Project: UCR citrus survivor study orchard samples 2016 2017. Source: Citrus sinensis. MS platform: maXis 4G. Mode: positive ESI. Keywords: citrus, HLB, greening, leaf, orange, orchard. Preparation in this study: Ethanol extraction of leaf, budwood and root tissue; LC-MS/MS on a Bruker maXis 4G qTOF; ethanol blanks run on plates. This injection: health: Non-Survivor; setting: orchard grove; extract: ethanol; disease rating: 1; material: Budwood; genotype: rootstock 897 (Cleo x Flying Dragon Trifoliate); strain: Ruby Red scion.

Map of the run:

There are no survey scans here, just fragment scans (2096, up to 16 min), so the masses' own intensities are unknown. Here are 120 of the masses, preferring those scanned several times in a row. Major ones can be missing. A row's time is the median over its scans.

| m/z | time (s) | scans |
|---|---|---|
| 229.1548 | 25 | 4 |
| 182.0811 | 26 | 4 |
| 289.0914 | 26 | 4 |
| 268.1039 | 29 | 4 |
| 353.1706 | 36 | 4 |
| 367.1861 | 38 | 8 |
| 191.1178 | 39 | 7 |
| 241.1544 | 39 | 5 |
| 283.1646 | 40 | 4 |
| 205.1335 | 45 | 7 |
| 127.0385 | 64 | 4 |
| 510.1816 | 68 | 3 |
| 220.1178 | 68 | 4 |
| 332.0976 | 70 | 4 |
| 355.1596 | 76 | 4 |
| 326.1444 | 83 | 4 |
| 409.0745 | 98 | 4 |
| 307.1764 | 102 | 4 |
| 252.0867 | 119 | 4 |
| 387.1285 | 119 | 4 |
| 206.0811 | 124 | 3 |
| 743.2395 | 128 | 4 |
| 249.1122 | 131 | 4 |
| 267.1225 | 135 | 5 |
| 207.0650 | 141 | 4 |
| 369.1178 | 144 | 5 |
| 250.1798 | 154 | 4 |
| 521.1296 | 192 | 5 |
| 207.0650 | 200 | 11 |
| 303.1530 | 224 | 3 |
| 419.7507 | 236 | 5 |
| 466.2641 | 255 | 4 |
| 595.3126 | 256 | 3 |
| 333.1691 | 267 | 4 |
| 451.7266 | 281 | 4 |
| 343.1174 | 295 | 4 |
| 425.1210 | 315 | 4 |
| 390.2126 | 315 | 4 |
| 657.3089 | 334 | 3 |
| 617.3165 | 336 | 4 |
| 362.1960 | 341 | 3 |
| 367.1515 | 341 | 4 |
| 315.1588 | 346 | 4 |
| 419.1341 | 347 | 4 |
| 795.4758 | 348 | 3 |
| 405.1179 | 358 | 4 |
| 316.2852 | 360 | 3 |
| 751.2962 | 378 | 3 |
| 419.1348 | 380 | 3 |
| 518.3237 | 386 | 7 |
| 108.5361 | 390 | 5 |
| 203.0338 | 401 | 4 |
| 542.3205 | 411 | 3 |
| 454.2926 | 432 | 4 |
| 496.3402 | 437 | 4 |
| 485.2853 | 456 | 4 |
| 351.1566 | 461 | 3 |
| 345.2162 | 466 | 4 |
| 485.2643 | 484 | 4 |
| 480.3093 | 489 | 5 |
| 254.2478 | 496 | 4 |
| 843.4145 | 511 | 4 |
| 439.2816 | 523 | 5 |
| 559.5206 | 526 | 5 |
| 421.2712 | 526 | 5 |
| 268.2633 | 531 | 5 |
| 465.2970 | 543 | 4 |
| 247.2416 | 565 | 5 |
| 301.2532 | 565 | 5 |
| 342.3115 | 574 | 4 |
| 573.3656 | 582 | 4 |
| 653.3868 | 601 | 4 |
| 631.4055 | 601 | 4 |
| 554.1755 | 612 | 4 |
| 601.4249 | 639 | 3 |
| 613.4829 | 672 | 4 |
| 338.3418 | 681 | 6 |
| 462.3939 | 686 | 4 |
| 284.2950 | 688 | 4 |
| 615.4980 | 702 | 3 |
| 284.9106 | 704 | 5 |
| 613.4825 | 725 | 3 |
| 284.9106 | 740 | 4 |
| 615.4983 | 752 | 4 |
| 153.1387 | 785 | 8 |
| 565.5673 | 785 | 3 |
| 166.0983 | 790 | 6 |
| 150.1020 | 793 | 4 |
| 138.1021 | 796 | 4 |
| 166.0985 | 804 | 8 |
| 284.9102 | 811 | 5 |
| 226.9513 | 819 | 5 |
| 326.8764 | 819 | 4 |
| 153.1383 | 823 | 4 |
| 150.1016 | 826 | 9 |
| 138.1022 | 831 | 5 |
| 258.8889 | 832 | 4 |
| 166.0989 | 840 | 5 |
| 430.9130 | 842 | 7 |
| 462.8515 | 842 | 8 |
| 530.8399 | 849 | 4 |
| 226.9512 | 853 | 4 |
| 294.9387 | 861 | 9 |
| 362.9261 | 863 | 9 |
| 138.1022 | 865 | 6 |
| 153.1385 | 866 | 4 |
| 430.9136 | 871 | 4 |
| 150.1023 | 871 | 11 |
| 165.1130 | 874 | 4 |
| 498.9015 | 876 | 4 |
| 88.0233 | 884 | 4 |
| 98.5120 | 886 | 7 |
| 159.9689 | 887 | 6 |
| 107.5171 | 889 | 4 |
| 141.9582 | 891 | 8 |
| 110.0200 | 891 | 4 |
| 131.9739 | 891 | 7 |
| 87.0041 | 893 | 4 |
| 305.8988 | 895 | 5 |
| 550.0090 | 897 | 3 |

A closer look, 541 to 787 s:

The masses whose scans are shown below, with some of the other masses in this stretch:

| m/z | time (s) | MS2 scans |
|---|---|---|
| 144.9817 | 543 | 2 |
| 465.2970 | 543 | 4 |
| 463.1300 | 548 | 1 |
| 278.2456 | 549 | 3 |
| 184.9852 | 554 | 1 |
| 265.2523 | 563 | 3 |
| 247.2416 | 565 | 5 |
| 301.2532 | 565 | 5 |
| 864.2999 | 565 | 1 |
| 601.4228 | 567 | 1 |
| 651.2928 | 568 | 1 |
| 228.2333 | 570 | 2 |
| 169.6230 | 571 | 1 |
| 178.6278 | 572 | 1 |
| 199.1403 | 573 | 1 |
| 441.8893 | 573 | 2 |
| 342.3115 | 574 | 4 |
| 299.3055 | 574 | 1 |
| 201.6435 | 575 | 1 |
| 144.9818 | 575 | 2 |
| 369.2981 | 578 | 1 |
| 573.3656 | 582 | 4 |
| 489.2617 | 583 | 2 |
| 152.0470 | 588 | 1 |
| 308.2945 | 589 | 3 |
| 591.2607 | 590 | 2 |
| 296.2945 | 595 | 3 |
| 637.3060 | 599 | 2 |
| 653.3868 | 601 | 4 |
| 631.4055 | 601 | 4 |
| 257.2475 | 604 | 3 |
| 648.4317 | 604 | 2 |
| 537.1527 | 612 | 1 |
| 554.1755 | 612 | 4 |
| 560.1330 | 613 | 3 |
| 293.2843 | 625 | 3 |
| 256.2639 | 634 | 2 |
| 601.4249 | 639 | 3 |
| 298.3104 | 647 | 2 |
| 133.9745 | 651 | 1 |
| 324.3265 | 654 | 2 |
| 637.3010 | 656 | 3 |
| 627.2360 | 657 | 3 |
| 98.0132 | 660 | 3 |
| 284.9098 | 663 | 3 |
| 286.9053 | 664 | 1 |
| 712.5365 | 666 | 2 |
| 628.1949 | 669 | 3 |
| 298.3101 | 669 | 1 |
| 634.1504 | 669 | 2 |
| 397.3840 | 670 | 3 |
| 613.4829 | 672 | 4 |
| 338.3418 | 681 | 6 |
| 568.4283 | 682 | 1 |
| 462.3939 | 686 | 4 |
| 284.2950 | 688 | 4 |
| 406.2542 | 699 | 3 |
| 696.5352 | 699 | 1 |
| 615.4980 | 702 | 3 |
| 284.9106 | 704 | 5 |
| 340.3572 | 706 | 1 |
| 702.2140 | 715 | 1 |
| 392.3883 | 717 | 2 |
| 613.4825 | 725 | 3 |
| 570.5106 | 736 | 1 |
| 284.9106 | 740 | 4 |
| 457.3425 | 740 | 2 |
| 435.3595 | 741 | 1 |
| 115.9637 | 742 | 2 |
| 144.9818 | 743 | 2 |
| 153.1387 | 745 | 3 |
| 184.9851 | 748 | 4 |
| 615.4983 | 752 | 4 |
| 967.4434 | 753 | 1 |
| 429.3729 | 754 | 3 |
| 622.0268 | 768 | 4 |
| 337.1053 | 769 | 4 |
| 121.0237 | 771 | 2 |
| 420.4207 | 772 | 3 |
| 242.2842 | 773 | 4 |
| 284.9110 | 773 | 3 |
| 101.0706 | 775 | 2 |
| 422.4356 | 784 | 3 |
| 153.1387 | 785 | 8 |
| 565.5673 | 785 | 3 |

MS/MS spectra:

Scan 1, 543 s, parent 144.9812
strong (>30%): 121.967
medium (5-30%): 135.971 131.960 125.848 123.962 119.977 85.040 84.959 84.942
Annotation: Reads as inorganic or metal-containing ion.

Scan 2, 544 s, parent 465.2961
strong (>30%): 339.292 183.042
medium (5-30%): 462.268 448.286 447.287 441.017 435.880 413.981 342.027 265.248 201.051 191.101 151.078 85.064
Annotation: Ion formula probably C23H46O7P+. A better scan would help confirm this.

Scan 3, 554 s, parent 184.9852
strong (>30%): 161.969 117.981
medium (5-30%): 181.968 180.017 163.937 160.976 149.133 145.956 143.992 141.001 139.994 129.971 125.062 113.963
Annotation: Reads as inorganic or metal-containing ion.

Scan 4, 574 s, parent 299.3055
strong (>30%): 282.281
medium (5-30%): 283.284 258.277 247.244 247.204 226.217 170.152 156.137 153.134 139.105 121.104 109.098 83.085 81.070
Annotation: Composition C18H39N2O+; not identified further.

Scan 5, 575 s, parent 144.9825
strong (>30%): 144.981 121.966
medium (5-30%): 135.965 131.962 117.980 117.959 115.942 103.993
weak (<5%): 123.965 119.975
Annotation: Reads as inorganic or metal-containing ion.

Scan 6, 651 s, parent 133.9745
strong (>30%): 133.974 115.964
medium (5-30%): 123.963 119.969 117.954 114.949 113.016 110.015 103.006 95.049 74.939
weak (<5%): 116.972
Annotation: Reads as inorganic or metal-containing ion.

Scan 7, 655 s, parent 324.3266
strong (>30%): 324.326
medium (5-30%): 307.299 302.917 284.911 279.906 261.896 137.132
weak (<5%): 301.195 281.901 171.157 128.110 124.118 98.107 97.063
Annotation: Losses from the precursor: NH3 to 307.299. Low-mass fragments fit 137.132 C10H17+. No formula scored well. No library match.

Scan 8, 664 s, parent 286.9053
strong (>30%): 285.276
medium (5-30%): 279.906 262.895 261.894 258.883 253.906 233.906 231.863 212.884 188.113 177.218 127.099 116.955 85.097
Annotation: Reads as inorganic or metal-containing ion.

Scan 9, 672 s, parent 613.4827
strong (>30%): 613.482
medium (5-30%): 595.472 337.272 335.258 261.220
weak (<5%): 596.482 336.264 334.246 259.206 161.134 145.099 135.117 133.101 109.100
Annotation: Peaks explained: 595.472 C39H63O4+, 335.258 C21H35O3+, 261.220 C18H29O+, 259.206 C18H27O+. Likely formula C39H64O5 ([M+H]+, ion C39H65O5+). Likely class: Glycerolipids.

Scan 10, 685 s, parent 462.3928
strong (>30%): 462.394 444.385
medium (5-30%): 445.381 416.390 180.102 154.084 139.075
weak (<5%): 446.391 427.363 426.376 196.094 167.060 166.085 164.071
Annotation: Ion formula probably C29H52NO3+. A better scan would help confirm this.

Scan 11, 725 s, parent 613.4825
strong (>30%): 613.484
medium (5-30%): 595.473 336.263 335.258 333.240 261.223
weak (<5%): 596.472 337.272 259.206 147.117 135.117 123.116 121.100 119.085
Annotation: Fragment formulas: 595.473 C39H63O4+, 337.272 C21H37O3+, 335.258 C21H35O3+, 135.117 C10H15+, 121.100 C9H13+, 119.085 C9H11+. Likely formula C39H64O5 ([M+H]+, ion C39H65O5+). Likely class: Glycerolipids.

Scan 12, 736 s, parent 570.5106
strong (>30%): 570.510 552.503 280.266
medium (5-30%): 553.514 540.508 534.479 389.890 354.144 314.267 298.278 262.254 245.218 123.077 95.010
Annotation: Composition C34H68NO5+; not identified further. A better scan would help confirm this.

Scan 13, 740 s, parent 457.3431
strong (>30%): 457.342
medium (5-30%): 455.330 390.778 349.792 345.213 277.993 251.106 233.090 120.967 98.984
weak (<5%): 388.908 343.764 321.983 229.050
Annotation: Ion formula probably C24H51NaO4P+. A better scan would help confirm this.

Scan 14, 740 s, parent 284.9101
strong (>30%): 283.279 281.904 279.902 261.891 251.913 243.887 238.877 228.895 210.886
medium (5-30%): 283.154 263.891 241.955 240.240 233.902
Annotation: Reads as inorganic or metal-containing ion.

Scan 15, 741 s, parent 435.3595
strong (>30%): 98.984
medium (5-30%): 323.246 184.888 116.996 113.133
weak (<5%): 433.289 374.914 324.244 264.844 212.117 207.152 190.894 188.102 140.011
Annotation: [M+H]+ of C24H51O4P; best candidate, uncertain: Tris(2-ethylhexyl)phosphate, CCCCC(CC)COP(=O)(OCC(CC)CCCC)OCC(CC)CCCC. Likely class: Organic phosphoric acids and derivatives.
Structure candidates for C24H51O4P [M+H]+, most likely first:
Tris(2-ethylhexyl)phosphate, CCCCC(CC)COP(=O)(OCC(CC)CCCC)OCC(CC)CCCC, p=58%
trioctyl phosphate, CCCCCCCCOP(=O)(OCCCCCCCC)OCCCCCCCC, p=4%
not listed, p=38%

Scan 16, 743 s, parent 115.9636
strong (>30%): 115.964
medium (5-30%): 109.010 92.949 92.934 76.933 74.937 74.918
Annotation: Reads as inorganic or metal-containing ion. A better scan would help confirm this.

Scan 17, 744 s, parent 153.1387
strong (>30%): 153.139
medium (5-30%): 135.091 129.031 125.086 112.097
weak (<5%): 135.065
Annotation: Ion formula probably C9H17N2+.

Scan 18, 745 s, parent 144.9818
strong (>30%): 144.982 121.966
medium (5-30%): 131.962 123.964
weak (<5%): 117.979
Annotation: Reads as inorganic or metal-containing ion.

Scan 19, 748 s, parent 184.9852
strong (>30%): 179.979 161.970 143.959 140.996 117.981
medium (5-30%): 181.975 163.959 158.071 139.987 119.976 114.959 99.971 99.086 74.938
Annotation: Reads as inorganic or metal-containing ion.

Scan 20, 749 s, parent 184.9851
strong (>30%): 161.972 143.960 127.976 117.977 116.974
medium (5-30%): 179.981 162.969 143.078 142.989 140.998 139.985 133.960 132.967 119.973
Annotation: Reads as inorganic or metal-containing ion.

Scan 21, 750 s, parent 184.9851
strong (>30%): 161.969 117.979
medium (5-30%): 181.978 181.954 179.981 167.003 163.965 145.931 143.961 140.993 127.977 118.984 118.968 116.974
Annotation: Reads as inorganic or metal-containing ion.

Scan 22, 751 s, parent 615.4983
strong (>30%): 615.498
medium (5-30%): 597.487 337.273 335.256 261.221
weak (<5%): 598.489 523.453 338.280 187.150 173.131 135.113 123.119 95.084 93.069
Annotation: Losses from the precursor: H2O to 597.487. Composition C39H67O5+; not identified further. A better scan would help confirm this.

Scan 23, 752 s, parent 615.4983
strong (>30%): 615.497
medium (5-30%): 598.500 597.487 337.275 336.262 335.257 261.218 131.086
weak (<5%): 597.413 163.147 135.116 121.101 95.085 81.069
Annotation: Losses from the precursor: H2O to 597.487. Composition C39H67O5+; not identified further.

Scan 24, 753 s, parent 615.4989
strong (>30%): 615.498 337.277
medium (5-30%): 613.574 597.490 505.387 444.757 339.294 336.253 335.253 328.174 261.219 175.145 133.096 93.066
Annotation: Losses from the precursor: H2O to 597.490. Composition C39H67O5+; not identified further.

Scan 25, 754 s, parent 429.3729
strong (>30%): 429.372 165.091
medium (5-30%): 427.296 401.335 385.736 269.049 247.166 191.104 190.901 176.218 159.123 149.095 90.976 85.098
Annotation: Ion formula probably C29H49O2+.

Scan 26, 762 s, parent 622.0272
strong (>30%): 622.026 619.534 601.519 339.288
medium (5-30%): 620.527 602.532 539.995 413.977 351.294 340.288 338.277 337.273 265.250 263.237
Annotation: No formula scored well. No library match.

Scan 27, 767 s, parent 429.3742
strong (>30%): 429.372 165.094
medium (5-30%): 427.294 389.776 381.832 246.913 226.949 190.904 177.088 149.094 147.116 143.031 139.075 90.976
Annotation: Composition C29H49O2+; not identified further. A better scan would help confirm this. Much of the strong signal is not assigned to this ion.

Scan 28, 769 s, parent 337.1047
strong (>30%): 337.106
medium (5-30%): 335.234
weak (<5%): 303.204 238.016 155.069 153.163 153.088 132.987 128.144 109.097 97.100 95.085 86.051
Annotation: Ion formula probably C18H18NaO5+. The call may need more than this one scan.

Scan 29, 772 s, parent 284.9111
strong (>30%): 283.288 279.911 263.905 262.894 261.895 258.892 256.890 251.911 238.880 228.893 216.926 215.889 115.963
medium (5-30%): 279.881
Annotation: Reads as inorganic or metal-containing ion.

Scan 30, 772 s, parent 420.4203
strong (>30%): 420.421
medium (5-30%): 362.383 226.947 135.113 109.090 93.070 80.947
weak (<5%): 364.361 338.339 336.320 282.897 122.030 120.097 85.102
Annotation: Low-mass fragments fit 135.113 C5H15N2O2+, 93.070 C7H9+. No formula scored well. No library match.

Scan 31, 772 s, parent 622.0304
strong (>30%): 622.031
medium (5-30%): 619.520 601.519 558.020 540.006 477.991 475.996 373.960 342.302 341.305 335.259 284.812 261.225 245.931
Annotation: No formula scored well. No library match.

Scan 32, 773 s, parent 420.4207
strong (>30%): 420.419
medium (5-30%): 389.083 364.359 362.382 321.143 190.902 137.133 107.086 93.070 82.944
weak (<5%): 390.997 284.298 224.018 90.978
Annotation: Low-mass fragments fit 93.070 C7H9+. No formula scored well. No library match.

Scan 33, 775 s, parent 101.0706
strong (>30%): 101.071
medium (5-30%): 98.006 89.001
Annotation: Ion formula probably C4H9N2O+. A better scan would help confirm this.

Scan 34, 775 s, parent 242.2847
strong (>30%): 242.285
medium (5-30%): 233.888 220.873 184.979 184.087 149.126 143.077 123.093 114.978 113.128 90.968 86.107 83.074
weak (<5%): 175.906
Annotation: Ion formula probably C16H36N+. A better scan would help confirm this.

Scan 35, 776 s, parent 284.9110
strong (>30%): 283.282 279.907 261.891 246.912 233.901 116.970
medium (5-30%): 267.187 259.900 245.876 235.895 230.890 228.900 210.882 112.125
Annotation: Reads as inorganic or metal-containing ion.

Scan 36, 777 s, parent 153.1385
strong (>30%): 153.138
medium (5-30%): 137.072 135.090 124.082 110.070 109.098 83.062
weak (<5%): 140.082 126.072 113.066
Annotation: Composition C9H17N2+; not identified further. A better scan would help confirm this.

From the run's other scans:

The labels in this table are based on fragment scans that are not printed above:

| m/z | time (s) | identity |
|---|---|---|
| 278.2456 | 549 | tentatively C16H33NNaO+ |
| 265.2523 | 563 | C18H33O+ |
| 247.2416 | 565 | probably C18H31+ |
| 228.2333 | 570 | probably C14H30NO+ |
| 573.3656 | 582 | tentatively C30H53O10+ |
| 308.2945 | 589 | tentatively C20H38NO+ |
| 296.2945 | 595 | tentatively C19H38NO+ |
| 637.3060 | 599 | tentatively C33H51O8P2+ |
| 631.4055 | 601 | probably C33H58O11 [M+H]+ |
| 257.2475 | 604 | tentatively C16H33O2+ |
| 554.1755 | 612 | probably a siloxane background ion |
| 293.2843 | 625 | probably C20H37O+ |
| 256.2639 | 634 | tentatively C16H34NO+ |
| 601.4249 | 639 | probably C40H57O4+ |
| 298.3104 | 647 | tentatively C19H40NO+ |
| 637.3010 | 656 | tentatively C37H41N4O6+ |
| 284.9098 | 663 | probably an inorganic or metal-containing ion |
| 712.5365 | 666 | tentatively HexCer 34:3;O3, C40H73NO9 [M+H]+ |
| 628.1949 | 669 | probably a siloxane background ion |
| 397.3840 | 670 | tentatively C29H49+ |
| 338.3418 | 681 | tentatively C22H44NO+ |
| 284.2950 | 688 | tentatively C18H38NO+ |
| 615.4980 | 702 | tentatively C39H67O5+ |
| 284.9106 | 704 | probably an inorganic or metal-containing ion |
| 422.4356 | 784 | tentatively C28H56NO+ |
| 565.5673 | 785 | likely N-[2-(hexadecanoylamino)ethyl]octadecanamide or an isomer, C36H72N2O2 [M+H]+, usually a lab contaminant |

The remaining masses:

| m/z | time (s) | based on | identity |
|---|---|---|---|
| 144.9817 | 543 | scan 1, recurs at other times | probably an inorganic or metal-containing ion (perhaps background, or a peak's tail) |
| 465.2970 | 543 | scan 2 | tentatively C23H46O7P+ |
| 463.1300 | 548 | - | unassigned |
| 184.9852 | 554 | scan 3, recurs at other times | probably an inorganic or metal-containing ion (perhaps background, or a peak's tail) |
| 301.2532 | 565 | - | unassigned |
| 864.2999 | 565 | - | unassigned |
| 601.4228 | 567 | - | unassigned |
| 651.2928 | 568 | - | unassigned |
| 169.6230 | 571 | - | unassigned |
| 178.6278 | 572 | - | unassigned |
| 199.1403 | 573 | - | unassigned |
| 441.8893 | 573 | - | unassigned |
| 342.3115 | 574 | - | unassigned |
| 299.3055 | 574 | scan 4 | probably C18H39N2O+ |
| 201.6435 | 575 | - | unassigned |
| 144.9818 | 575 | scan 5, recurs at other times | probably an inorganic or metal-containing ion (perhaps background, or a peak's tail) |
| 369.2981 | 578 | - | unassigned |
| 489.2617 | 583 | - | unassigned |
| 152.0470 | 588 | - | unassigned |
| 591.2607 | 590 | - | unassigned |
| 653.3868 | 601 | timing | probably [M+Na]+ of the molecule that gives 631.4055 (C33H58O11) |
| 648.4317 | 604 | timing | probably [M+NH4]+ of the molecule that gives 631.4055 (C33H58O11) |
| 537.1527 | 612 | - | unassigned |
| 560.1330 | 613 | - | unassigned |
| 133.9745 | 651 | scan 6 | probably an inorganic or metal-containing ion |
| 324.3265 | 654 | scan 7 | unassigned |
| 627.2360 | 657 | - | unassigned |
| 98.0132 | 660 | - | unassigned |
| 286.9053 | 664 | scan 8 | probably an inorganic or metal-containing ion |
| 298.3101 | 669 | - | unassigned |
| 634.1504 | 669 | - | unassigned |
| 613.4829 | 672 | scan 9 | probably C39H64O5 [M+H]+ |
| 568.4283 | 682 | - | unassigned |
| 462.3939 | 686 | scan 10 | tentatively C29H52NO3+ |
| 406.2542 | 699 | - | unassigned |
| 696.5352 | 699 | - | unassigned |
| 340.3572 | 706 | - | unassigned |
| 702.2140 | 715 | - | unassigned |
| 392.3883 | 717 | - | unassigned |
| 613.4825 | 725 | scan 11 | probably C39H64O5 [M+H]+ |
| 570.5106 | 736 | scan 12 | probably C34H68NO5+ |
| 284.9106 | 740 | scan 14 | probably an inorganic or metal-containing ion |
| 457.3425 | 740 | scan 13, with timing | probably [M+Na]+ of the molecule that gives 435.3595 (tentatively Tris(2-ethylhexyl)phosphate), usually a lab contaminant |
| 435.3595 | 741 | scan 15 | tentatively Tris(2-ethylhexyl)phosphate, C24H51O4P [M+H]+, usually a lab contaminant |
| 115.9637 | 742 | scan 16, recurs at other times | probably an inorganic or metal-containing ion (perhaps background, or a peak's tail) |
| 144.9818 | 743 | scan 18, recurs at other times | probably an inorganic or metal-containing ion (perhaps background, or a peak's tail) |
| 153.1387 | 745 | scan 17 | tentatively C9H17N2+ |
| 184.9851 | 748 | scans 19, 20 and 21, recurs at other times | probably an inorganic or metal-containing ion (perhaps background, or a peak's tail) |
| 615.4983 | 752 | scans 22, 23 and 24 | probably C39H67O5+ |
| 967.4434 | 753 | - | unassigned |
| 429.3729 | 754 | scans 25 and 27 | tentatively C29H49O2+ |
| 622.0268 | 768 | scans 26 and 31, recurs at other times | unassigned (perhaps background, or a peak's tail) |
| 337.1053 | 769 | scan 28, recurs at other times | tentatively C18H18NaO5+ (perhaps background, or a peak's tail) |
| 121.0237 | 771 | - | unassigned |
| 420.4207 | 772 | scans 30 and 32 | unassigned |
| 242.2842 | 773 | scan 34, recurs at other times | tentatively C16H36N+ (perhaps background, or a peak's tail) |
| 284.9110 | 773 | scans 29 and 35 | probably an inorganic or metal-containing ion |
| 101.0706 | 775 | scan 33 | tentatively C4H9N2O+ |
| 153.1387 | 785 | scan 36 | probably C9H17N2+ |

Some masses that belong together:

- At 601 s, 3 masses probably come from one molecule, C33H58O11: 631.4055 [M+H]+, 653.3868 [M+Na]+ and 648.4317 [M+NH4]+.
- At 741 s, 2 masses probably come from one molecule, tentatively Tris(2-ethylhexyl)phosphate (C24H51O4P), usually a lab contaminant: 435.3595 [M+H]+ and 457.3425 [M+Na]+.